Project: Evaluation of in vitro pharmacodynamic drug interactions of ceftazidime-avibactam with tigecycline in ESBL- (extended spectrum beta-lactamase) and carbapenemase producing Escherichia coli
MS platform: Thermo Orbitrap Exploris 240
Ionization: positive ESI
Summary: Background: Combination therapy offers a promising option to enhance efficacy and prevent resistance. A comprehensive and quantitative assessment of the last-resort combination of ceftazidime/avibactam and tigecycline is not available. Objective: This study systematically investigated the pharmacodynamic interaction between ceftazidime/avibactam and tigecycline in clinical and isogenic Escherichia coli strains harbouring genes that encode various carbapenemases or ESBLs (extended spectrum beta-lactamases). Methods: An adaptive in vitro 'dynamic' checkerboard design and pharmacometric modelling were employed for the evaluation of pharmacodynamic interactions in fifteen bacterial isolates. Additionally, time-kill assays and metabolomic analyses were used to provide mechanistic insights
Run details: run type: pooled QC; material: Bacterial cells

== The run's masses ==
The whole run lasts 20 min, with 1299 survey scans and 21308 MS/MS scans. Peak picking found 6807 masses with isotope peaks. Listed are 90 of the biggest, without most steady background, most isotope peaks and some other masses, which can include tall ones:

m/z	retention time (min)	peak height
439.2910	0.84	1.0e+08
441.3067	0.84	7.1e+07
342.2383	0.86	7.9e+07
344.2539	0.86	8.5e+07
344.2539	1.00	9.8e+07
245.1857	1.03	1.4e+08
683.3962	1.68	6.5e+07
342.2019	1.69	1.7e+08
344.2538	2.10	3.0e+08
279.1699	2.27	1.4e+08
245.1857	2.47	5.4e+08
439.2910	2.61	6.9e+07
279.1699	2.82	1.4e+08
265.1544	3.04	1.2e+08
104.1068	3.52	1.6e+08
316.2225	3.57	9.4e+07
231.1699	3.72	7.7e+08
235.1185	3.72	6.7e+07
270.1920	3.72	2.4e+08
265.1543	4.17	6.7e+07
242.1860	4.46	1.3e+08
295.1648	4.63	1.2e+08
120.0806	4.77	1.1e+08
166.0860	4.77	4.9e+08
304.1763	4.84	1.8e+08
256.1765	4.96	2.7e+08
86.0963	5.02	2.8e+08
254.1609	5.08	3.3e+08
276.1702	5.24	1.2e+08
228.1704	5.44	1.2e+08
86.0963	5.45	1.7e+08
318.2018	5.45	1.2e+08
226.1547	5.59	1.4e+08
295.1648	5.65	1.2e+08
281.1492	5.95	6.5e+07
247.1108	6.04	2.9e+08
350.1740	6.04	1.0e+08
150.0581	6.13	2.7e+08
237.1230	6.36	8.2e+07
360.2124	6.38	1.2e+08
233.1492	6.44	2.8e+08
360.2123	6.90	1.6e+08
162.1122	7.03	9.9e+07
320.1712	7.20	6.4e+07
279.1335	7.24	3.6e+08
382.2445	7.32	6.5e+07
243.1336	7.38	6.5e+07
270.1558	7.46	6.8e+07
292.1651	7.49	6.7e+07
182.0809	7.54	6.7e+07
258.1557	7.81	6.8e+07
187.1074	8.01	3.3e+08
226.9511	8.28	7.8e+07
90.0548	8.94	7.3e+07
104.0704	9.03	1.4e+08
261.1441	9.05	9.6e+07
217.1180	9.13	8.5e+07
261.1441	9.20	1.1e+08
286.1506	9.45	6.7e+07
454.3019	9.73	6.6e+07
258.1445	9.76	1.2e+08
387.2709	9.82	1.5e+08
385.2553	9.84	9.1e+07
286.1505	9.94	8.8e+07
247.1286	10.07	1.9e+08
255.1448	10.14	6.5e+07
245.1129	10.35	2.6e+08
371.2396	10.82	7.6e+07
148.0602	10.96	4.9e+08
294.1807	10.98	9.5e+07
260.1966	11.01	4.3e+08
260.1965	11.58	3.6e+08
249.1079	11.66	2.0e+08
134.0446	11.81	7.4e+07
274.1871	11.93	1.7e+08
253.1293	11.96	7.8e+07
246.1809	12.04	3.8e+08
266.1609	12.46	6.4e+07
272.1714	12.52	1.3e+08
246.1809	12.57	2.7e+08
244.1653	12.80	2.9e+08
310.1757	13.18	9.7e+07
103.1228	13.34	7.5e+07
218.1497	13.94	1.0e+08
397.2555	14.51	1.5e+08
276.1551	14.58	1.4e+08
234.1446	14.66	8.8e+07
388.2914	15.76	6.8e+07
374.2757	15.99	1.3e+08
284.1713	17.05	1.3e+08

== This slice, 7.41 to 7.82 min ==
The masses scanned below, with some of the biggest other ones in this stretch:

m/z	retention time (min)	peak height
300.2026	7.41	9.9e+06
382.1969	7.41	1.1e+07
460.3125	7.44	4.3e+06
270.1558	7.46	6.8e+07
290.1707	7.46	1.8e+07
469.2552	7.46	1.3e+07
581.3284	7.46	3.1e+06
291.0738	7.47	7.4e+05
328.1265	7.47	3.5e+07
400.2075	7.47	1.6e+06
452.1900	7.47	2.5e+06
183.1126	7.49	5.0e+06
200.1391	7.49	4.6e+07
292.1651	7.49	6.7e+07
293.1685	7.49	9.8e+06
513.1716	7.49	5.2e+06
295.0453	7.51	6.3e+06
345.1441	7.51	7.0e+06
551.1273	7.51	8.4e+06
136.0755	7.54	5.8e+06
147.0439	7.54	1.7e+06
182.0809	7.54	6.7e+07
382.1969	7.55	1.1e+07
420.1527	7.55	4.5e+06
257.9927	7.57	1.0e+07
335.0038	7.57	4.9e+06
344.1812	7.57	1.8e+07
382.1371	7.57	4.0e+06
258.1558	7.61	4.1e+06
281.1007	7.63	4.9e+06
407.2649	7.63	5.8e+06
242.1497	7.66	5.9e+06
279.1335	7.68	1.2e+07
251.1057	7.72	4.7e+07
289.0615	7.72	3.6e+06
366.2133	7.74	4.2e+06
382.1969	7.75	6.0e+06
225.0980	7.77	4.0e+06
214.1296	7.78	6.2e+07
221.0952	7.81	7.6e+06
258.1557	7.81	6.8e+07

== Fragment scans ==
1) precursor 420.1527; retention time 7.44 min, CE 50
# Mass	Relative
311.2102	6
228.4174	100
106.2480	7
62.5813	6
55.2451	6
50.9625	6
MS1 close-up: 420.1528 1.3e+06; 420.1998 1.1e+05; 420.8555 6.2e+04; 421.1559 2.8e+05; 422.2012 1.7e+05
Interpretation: Composition C18H27KN3O6+; not identified further. This ion alone may not settle the call. Much of the strong signal is not assigned to this ion.

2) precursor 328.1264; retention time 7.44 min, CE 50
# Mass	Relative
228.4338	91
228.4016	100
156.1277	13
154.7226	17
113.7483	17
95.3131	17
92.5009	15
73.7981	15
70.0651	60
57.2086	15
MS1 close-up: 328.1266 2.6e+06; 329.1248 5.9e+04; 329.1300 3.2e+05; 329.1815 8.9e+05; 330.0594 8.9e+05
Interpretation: Composition C12H23KN3O5+; not identified further. This ion alone may not settle the call. Much of the strong signal is not assigned to this ion.

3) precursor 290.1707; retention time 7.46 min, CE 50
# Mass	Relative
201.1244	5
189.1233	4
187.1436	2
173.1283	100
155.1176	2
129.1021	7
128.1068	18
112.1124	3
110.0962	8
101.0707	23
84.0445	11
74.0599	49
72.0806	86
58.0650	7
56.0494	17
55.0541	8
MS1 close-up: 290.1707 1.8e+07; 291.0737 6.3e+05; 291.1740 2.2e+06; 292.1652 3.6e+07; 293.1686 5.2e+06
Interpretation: Tentatively Thr-Val-Ala, CC(NC(=O)C(NC(=O)C(N)C(C)O)C(C)C)C(=O)O or a related isomer (C12H23N3O5, [M+H]+).

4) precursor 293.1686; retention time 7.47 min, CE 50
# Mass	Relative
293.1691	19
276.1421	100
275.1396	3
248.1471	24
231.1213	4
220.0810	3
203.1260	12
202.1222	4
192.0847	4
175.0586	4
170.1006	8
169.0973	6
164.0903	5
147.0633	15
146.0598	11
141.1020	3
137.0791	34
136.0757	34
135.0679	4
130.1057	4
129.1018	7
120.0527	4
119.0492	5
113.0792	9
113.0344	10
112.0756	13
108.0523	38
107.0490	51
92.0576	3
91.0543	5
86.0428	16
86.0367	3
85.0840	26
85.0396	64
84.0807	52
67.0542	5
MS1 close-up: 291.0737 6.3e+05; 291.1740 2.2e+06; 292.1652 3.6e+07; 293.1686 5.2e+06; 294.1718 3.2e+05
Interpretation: Precursor loses NH3 to 276.1421, CH3NO to 248.1471. Ion C15H22N3O3+, likely [M+H]+ of C15H21N3O3; structure open. Class: Carboxylic acids and derivatives. What was isolated is the M+1 isotope of that ion.

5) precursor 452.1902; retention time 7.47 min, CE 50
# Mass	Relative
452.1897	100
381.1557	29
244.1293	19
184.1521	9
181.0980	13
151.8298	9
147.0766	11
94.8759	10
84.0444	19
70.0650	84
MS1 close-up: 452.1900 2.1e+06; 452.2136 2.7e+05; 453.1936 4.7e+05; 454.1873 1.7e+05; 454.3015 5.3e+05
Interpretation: Ion C18H31KN5O6+, likely [M+K]+ of C18H31N5O6; structure open. This ion alone may not settle the call.

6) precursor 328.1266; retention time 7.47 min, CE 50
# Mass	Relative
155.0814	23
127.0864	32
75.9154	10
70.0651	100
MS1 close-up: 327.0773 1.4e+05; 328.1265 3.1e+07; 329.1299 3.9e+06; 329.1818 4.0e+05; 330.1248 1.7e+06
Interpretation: Comes out with scan 3, and the two masses fit one molecule, C12H23N3O5, as [M+H]+ there and [M+K]+ here. So this ion is probably C12H23KN3O5+.

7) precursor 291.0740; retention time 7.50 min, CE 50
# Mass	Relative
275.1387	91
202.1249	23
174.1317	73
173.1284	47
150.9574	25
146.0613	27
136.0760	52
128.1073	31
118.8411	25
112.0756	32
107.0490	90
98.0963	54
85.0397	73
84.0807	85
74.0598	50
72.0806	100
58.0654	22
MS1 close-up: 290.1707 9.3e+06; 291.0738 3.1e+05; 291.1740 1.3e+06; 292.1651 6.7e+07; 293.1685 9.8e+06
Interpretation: Ser-phe, NC(CO)C(=O)NC(Cc1ccccc1)C(=O)O or a close isomer (C12H16N2O4, [M+K]+). Class: Carboxylic acids and derivatives. This ion alone may not settle the call.

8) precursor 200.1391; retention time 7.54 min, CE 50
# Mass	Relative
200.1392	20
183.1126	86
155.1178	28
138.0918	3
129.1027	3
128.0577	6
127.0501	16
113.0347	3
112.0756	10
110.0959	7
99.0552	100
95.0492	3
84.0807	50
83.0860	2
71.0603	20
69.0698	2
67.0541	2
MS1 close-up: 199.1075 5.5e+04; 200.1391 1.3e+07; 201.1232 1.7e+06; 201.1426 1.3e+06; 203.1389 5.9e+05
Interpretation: Composition C9H18N3O2+; not identified further. Class: Carboxylic acids and derivatives.
Chance of each structure for C9H17N3O2 [M+H]+:
- 27% 3-(4-aminobutyl)-6-methylpiperazine-2,5-dione, CC1NC(=O)C(CCCCN)NC1=O
- 73% none of these

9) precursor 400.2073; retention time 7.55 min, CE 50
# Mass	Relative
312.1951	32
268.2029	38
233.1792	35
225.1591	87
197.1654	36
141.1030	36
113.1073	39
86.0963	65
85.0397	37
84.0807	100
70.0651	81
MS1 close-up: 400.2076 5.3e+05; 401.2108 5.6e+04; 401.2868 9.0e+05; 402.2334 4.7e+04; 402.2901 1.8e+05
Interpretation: Composition C18H30N3O7+; not identified further. This ion alone may not settle the call.

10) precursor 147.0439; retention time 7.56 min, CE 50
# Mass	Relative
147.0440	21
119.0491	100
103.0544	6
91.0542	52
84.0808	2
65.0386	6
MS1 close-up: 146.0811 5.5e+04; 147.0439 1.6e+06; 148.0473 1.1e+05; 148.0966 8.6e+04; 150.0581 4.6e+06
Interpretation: Composition C9H7O2+; not identified further. May be an in-source fragment.

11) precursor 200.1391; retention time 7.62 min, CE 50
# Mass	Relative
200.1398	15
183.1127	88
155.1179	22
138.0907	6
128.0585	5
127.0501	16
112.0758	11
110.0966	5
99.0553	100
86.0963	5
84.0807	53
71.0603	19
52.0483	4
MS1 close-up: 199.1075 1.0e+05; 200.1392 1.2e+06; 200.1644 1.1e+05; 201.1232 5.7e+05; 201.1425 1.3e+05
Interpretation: Composition C9H18N3O2+; not identified further. Class: Carboxylic acids and derivatives.
Chance of each structure for C9H17N3O2 [M+H]+:
- 27% 3-(4-aminobutyl)-6-methylpiperazine-2,5-dione, CC1NC(=O)C(CCCCN)NC1=O
- 73% none of these

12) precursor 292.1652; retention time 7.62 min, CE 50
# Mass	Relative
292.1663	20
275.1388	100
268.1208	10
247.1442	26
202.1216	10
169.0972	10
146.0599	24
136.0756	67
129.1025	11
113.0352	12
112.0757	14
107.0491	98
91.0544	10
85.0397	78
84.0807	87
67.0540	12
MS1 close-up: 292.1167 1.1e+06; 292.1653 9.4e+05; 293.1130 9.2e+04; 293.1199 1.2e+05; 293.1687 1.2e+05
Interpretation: Ion C15H22N3O3+, likely [M+H]+ of C15H21N3O3; structure open. Class: Carboxylic acids and derivatives.

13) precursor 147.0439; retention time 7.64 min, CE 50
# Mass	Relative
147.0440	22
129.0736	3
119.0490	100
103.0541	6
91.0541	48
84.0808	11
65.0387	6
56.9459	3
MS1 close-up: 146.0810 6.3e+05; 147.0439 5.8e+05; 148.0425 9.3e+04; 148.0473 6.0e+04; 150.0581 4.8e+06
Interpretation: Precursor ion composition C9H7O2+; no structure assigned.

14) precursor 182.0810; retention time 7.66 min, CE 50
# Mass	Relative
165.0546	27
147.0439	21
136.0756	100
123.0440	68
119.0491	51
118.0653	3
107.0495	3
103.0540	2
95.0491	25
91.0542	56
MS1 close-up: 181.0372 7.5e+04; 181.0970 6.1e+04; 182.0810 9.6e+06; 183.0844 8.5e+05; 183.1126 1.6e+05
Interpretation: [M+H]+, C9H11NO3, NC(Cc1ccc(O)cc1)C(=O)O, Tyrosine [level 2] Stereochemistry is not determined.

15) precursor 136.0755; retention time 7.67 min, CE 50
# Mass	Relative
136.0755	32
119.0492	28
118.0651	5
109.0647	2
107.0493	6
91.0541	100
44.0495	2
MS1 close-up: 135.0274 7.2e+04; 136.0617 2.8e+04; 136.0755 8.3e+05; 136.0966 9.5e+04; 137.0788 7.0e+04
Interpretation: Appears at about the same time as scan 14, which has this ion among its fragments, so it may be a piece broken off in the ion source. From this scan alone: Composition C8H10NO+; not identified further. May be an in-source fragment.

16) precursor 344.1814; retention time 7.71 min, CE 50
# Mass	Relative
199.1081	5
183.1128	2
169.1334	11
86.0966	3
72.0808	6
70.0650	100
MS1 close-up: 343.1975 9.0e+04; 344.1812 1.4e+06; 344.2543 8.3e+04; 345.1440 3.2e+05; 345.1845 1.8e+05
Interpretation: [M+H]+ of C15H25N3O6; probably Pro-Val-Glu, CC(C)C(NC(=O)C1CCCN1)C(=O)NC(CCC(=O)O)C(=O)O or a near isomer.

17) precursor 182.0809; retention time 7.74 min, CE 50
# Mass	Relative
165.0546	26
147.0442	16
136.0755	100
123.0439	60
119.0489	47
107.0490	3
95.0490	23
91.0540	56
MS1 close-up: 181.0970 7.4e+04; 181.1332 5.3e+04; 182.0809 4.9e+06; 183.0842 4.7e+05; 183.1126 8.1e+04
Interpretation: [M+H]+ of Tyrosine (C9H11NO3); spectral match. NC(Cc1ccc(O)cc1)C(=O)O Isomers are not excluded. Belongs to Carboxylic acids and derivatives.

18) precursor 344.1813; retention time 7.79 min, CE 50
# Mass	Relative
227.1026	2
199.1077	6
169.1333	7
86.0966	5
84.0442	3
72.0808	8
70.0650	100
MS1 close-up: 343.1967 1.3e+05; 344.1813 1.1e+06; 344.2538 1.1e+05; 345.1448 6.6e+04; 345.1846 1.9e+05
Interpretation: [M+H]+ of C15H25N3O6; probably Pro-Val-Glu, CC(C)C(NC(=O)C1CCCN1)C(=O)NC(CCC(=O)O)C(=O)O or a near isomer.

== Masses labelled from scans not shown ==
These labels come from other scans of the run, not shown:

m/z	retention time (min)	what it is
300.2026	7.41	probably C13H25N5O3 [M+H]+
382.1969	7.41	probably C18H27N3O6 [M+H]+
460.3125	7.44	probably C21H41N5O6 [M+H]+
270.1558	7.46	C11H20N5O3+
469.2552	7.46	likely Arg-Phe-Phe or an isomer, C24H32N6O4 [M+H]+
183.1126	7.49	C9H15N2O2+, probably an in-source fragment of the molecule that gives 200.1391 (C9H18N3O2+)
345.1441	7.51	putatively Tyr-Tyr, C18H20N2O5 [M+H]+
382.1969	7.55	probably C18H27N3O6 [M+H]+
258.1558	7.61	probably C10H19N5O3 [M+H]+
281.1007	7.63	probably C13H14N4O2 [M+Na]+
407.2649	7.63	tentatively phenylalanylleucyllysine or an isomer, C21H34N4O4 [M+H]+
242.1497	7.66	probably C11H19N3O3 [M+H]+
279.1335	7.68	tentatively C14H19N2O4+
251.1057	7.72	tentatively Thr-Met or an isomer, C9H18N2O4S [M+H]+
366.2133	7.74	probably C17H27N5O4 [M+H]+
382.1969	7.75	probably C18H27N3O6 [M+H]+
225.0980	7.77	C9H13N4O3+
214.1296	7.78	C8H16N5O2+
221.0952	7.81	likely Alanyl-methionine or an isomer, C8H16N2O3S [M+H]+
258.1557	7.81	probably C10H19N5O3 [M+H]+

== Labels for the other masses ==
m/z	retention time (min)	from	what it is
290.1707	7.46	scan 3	tentatively Thr-Val-Ala or an isomer, C12H23N3O5 [M+H]+
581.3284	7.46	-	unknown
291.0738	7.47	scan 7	likely Ser-phe or an isomer, C12H16N2O4 [M+K]+
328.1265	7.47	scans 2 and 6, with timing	probably [M+K]+ of the molecule that gives 290.1707 (tentatively Thr-Val-Ala or an isomer)
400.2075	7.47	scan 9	probably C18H30N3O7+
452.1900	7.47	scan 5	probably C18H31N5O6 [M+K]+
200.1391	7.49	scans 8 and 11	C9H18N3O2+
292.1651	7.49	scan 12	probably C15H21N3O3 [M+H]+
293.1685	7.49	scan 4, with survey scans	probably an isotope peak of 292.1651
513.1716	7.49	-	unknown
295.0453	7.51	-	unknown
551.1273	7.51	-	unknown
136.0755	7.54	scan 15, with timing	C8H10NO+, probably an in-source fragment of the molecule that gives 182.0809 (putatively Tyrosine)
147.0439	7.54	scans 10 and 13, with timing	C9H7O2+, probably an in-source fragment of the molecule that gives 182.0809 (putatively Tyrosine)
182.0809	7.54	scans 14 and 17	putatively Tyrosine, C9H11NO3 [M+H]+
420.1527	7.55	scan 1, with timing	probably [M+K]+ of the molecule that gives 382.1969 (C18H27N3O6)
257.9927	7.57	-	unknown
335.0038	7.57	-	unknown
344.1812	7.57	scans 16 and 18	likely Pro-Val-Glu or an isomer, C15H25N3O6 [M+H]+
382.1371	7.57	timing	probably [M+K]+ of the molecule that gives 344.1812 (likely Pro-Val-Glu or an isomer)
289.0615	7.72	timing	probably [M+K]+ of the molecule that gives 251.1057 (tentatively Thr-Met or an isomer)

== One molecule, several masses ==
- At 7.46 min, 2 masses probably come from one molecule, tentatively Thr-Val-Ala or an isomer (C12H23N3O5): 290.1707 [M+H]+ and 328.1265 [M+K]+.
- At 7.54 min, 3 masses probably come from one molecule, putatively Tyrosine (C9H11NO3): 182.0809 [M+H]+, 136.0755 fragment and 147.0439 fragment.
- At 7.55 min, 2 masses probably come from one molecule, C18H27N3O6: 382.1969 [M+H]+ and 420.1527 [M+K]+.
- At 7.57 min, 2 masses probably come from one molecule, likely Pro-Val-Glu or an isomer (C15H25N3O6): 344.1812 [M+H]+ and 382.1371 [M+K]+.
- At 7.72 min, 2 masses probably come from one molecule, tentatively Thr-Met or an isomer (C9H18N2O4S): 251.1057 [M+H]+ and 289.0615 [M+K]+.